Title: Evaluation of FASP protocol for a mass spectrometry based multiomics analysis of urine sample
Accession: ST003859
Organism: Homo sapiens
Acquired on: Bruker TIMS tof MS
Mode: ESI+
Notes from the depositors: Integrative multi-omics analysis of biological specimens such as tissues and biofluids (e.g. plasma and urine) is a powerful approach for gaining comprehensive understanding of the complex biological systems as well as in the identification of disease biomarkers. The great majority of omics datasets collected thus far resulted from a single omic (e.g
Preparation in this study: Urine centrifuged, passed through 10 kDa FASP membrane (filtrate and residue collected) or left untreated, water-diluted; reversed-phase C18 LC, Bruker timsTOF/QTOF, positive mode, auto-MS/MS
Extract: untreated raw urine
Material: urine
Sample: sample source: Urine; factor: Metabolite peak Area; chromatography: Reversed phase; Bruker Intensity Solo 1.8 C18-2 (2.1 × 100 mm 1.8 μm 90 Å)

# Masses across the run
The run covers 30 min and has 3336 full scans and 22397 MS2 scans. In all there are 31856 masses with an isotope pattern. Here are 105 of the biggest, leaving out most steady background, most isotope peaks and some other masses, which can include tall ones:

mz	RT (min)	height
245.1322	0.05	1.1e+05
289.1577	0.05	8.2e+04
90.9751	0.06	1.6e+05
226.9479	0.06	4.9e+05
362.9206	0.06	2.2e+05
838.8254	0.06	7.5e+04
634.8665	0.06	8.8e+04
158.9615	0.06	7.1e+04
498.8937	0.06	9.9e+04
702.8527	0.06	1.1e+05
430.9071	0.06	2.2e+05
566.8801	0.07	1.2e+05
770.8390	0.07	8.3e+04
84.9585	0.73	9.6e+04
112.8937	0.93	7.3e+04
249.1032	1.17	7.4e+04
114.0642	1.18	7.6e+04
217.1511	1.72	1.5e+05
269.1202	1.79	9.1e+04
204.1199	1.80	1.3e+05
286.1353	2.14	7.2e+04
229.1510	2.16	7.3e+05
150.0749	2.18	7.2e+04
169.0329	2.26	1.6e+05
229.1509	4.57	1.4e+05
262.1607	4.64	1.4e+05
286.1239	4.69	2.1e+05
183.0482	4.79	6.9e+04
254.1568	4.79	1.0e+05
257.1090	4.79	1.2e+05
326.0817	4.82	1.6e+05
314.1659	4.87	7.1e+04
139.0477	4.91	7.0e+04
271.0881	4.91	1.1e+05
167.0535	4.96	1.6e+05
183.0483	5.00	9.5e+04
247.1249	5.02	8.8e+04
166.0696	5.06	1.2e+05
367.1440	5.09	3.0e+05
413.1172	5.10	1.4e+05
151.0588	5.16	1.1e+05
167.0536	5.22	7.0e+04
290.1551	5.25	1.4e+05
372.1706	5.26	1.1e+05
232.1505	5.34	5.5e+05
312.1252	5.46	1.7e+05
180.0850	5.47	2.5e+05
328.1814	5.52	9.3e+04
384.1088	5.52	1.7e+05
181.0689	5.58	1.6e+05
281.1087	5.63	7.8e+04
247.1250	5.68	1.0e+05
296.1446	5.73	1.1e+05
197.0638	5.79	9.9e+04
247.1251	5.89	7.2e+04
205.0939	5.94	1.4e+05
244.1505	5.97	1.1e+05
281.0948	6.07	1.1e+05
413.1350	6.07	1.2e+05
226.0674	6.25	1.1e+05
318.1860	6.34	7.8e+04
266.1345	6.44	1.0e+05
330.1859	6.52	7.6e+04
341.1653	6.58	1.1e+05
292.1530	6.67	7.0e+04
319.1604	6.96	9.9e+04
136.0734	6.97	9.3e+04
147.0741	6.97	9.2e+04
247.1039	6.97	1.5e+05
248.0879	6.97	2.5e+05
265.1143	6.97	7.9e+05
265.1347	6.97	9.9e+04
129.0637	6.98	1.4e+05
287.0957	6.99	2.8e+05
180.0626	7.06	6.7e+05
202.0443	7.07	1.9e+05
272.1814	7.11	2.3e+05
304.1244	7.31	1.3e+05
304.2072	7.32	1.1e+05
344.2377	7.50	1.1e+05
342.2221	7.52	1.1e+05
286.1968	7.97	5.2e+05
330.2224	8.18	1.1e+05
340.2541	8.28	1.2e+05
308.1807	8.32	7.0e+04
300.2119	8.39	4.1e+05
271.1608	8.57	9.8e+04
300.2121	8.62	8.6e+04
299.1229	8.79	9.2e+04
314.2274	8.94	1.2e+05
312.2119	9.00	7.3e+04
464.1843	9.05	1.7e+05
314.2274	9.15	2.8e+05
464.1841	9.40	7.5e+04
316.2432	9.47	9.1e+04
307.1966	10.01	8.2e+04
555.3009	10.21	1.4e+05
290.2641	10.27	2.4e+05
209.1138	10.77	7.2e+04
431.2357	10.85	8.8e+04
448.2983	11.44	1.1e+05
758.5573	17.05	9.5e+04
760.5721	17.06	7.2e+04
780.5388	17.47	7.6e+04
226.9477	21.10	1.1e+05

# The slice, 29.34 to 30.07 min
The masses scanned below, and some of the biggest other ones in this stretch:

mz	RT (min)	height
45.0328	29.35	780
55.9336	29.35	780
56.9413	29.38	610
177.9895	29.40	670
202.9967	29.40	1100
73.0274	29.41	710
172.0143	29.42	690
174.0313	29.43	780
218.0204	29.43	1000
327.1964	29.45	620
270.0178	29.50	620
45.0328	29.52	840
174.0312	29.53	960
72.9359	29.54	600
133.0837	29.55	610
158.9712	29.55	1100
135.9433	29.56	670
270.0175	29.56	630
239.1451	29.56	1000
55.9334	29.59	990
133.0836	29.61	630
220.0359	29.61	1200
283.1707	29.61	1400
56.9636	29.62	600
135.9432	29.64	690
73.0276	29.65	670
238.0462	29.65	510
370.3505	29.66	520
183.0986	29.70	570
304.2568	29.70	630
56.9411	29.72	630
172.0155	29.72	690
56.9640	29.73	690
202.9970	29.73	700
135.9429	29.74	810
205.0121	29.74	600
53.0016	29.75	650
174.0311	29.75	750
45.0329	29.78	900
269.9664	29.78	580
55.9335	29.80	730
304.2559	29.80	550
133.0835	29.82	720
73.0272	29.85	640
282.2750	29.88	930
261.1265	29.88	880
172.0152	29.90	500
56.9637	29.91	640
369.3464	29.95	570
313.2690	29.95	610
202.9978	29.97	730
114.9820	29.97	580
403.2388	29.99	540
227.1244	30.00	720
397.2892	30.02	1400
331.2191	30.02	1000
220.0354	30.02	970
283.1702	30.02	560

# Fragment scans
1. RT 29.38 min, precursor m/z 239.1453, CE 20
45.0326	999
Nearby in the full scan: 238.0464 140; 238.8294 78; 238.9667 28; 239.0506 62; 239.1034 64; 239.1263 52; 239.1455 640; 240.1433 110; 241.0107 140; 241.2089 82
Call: Likely pentaethylene glycol, OCCOCCOCCOCCOCCO (C10H22O6, [M+H]+). (p = 0.72). Likely class: Organooxygen compounds. This scan alone may not settle the call.
Ranked candidates for C10H22O6 [M+H]+: pentaethylene glycol, OCCOCCOCCOCCOCCO (0.72) | other (0.28)
Annotated peaks: 45.0326 C2H5O+

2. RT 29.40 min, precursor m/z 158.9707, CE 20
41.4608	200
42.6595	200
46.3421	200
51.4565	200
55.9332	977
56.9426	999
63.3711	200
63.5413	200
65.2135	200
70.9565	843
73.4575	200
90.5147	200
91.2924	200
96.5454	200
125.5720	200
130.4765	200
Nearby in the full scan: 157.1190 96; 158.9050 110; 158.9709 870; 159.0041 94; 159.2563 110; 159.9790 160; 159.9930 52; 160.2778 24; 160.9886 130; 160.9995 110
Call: Probably not a sample metabolite as such: iron adduct ion, FeC4H7O3+. (p = 0.92)

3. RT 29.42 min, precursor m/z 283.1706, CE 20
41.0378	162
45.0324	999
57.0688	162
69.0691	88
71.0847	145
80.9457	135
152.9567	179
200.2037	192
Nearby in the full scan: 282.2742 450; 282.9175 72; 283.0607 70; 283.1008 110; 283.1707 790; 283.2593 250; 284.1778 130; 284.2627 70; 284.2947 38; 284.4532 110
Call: Low-mass fragments fit 71.0847 C5H11+, 69.0691 C5H9+, 57.0688 C4H9+, 45.0324 C2H5O+, 41.0378 C3H5+. Tentative formulas, best first: C16H27O2S+ 0.17; C19H23O2+ 0.14; C12H27O7+ 0.13. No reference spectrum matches.

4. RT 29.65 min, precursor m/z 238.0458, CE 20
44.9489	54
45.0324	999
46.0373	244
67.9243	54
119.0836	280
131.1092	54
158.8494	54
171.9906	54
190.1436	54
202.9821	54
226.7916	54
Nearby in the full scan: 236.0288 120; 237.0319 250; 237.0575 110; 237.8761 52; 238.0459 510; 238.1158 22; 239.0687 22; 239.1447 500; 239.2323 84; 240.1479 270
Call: Low-mass fragments fit 45.0324 C2H5O+. Tentative formulas, best first: C10H12N3S2+ 0.15; C9H13KNO4+ 0.08. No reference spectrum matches.

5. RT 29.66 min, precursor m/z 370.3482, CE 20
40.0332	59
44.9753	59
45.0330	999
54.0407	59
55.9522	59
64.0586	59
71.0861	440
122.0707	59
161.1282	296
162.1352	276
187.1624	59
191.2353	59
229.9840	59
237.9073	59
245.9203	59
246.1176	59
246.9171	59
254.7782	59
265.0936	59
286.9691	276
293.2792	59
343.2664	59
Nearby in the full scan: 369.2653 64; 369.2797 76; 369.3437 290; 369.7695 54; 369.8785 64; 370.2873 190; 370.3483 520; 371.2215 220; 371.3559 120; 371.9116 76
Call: Low-mass fragments fit 71.0861 C5H11+, 45.0330 C2H5O+. No confident formula. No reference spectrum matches.

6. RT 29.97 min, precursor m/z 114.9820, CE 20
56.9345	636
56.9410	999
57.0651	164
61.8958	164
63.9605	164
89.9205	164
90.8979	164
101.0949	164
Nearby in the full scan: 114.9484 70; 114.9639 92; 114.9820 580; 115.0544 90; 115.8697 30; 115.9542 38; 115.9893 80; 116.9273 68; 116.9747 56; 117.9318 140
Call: Likely inorganic or metal-containing ion. (p = 0.65)

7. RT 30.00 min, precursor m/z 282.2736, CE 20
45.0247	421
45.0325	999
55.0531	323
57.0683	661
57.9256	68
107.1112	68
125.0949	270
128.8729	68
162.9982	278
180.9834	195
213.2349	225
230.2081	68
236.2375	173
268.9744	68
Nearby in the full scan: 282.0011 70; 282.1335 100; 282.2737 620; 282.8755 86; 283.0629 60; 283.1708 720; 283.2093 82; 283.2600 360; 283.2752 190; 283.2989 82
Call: Low-mass fragments fit 57.0683 C4H9+, 55.0531 C4H7+, 45.0325 C2H5O+. No confident formula. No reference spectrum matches.

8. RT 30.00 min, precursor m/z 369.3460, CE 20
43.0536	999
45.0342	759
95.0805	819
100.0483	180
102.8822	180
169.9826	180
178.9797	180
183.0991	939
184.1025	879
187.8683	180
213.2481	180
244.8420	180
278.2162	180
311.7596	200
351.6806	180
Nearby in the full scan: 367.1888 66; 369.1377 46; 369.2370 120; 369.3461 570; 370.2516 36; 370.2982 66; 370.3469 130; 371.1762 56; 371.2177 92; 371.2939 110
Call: Low-mass fragments fit 100.0483 C3H6N3O+, 45.0342 C2H5O+, 43.0536 C3H7+. No confident formula. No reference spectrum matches.

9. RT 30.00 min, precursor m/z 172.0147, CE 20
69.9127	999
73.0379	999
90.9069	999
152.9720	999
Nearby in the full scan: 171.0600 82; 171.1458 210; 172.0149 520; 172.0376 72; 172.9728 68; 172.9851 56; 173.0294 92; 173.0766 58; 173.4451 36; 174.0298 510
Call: Likely inorganic or metal-containing ion. (p = 0.65)

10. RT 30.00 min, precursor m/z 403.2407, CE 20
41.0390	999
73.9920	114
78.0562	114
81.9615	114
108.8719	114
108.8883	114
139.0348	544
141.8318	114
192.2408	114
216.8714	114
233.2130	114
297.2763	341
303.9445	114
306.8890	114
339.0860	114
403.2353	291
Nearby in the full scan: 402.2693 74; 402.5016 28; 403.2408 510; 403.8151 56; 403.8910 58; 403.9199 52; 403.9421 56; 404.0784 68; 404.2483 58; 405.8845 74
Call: Low-mass fragments fit 78.0562 C2H8NO2+, 41.0390 C3H5+. No confident formula. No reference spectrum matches.

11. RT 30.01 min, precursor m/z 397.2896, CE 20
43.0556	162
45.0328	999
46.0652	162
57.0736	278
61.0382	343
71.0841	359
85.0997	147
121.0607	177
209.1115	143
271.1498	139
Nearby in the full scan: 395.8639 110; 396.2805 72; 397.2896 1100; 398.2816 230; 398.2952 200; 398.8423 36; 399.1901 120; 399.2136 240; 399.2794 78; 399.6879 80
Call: Low-mass fragments fit 85.0997 C6H13+, 71.0841 C5H11+, 46.0652 C2H8N+, 45.0328 C2H5O+, 43.0556 C3H7+. No confident formula. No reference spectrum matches.

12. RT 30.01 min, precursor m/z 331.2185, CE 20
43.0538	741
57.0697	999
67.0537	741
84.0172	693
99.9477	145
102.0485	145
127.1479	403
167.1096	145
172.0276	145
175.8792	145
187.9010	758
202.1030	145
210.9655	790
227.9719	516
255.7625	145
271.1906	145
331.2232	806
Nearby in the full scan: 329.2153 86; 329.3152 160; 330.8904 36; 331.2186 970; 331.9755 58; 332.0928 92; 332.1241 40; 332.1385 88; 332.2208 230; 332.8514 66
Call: Low-mass fragments fit 127.1479 C9H19+, 57.0697 C4H9+, 43.0538 C3H7+. No confident formula. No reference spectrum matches.

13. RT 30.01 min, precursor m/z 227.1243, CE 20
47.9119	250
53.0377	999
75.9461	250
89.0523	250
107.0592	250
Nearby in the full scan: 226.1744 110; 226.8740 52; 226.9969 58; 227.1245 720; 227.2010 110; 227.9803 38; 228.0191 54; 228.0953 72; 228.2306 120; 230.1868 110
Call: Ion formula probably C12H19O4+. This scan alone may not settle the call. (p = 0.85).
Ranked candidates for C12H18O4 [M+H]+: (5-acetyloxy-2,2-dimethylpent-3-ynyl) propanoate, CCC(=O)OCC(C)(C)C#CCOC(C)=O (0.04) | 2-(cyclohexa-1,5-dien-1-ylmethoxy)oxane-3,5-diol, OC1COC(OCC2=CCCC=C2)C(O)C1 (0.03) | (5-acetyloxy-2-bicyclo[2.2.1]heptanyl) propanoate, CCC(=O)OC1CC2CC1CC2OC(C)=O (0.03) | other (0.90)
Annotated peaks: 53.0377 C4H5+

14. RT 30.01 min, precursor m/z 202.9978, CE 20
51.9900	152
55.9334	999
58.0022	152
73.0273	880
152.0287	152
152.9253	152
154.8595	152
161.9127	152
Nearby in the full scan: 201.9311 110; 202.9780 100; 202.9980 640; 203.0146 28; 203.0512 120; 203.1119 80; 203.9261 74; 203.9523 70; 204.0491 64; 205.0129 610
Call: Likely inorganic or metal-containing ion. This scan alone may not settle the call. (p = 0.71)

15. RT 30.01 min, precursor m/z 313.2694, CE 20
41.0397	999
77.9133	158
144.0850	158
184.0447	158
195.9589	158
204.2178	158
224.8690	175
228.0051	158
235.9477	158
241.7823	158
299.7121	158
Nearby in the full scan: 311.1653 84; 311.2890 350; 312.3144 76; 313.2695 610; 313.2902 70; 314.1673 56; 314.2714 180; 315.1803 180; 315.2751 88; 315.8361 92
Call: Composition C19H37O3+; not identified further. This scan alone may not settle the call. Much of the strong signal is not assigned to this ion.

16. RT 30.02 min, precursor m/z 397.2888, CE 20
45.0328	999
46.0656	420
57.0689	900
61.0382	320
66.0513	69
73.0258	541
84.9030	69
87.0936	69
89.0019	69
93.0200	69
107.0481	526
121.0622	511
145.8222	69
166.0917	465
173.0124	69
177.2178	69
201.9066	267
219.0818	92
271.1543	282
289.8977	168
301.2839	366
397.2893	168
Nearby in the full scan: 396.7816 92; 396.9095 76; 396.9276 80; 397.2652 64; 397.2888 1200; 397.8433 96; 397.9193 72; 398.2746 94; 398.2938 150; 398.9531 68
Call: Low-mass fragments fit 57.0689 C4H9+, 46.0656 C2H8N+, 45.0328 C2H5O+. No confident formula. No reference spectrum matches.

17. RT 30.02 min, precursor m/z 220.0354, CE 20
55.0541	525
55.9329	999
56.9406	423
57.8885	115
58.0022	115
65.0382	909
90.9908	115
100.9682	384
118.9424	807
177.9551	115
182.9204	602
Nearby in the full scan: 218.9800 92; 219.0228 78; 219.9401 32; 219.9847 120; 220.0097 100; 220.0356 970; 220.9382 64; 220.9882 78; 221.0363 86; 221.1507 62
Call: Likely inorganic or metal-containing ion. (p = 0.65)

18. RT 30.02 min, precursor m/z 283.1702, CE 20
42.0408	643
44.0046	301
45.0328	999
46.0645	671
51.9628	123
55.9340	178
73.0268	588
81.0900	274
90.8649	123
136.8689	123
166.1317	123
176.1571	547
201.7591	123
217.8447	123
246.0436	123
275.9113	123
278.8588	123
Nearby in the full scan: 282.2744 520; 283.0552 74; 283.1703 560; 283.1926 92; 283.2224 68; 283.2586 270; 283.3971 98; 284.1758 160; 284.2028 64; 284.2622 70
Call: Composition C12H27O7+; not identified further. This scan alone may not settle the call. Much of the strong signal is not assigned to this ion. The spectrum may be mixed.

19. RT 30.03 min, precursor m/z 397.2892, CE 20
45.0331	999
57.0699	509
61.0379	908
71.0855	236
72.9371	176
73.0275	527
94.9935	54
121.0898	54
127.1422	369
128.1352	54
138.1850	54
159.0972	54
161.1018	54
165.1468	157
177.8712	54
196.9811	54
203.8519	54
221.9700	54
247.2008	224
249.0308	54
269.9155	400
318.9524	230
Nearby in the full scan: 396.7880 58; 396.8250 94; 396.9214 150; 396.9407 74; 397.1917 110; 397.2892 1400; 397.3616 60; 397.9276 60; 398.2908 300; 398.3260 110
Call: Low-mass fragments fit 73.0275 C3H5O2+, 71.0855 C5H11+, 57.0699 C4H9+, 45.0331 C2H5O+. No confident formula. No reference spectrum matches.

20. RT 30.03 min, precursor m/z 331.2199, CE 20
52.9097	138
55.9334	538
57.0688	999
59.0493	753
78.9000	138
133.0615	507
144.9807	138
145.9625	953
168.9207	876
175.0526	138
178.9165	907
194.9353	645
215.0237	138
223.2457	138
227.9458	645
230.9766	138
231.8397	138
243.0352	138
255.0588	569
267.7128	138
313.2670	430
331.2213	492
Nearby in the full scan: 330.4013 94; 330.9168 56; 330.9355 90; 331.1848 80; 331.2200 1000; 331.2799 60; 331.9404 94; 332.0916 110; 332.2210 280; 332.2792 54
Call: Low-mass fragments fit 59.0493 C3H7O+, 57.0688 C4H9+. No confident formula. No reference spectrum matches.

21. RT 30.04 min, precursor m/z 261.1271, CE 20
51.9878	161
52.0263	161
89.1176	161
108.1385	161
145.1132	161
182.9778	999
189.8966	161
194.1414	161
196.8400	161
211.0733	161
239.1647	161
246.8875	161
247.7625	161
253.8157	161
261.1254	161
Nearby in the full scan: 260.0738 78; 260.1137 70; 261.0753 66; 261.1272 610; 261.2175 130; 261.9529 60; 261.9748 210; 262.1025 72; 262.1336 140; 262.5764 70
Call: Ion formula probably C10H22NaO6+. This ion alone may not settle the call. Much of the strong signal is not assigned to this ion.

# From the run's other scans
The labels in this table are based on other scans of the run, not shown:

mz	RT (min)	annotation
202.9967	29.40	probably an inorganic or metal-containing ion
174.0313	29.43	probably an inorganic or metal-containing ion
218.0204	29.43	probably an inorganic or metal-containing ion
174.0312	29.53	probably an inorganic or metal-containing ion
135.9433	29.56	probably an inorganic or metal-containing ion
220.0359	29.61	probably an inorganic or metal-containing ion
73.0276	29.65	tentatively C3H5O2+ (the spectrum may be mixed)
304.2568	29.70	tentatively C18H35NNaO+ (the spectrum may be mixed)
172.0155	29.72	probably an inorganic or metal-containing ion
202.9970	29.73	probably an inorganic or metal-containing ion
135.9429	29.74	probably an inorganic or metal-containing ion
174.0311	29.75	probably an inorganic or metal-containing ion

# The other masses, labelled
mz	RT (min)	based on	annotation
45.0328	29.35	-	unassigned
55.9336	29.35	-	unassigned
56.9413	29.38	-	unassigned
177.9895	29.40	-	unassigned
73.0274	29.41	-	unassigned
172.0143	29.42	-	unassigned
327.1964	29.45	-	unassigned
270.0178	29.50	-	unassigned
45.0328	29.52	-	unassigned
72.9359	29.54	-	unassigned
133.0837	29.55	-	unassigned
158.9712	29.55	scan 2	probably an iron adduct ion
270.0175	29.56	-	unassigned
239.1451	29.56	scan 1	likely pentaethylene glycol, C10H22O6 [M+H]+, usually a lab contaminant
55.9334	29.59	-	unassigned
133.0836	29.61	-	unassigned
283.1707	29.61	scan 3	unassigned
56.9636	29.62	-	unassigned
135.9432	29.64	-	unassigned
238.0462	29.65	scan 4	unassigned
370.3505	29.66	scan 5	unassigned
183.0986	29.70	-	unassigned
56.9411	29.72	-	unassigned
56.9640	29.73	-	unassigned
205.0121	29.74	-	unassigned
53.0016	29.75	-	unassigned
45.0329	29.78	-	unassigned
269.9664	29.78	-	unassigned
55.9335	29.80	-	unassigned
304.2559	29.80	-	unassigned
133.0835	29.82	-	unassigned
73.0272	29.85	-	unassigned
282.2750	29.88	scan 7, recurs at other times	unassigned (perhaps background, or a peak's tail)
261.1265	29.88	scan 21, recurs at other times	tentatively C10H22NaO6+ (the spectrum may be mixed) (perhaps background, or a peak's tail)
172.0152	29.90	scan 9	probably an inorganic or metal-containing ion
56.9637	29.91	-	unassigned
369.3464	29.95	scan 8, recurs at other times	unassigned (perhaps background, or a peak's tail)
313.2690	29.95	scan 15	probably C19H37O3+ (the spectrum may be mixed)
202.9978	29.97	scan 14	probably an inorganic or metal-containing ion
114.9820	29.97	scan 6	probably an inorganic or metal-containing ion
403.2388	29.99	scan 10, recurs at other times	unassigned (perhaps background, or a peak's tail)
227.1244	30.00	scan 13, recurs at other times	tentatively C12H19O4+ (perhaps background, or a peak's tail)
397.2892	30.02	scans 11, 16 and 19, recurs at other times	unassigned (perhaps background, or a peak's tail)
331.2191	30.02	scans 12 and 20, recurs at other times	unassigned (perhaps background, or a peak's tail)
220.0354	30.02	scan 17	probably an inorganic or metal-containing ion
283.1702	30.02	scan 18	probably C12H27O7+ (the spectrum may be mixed)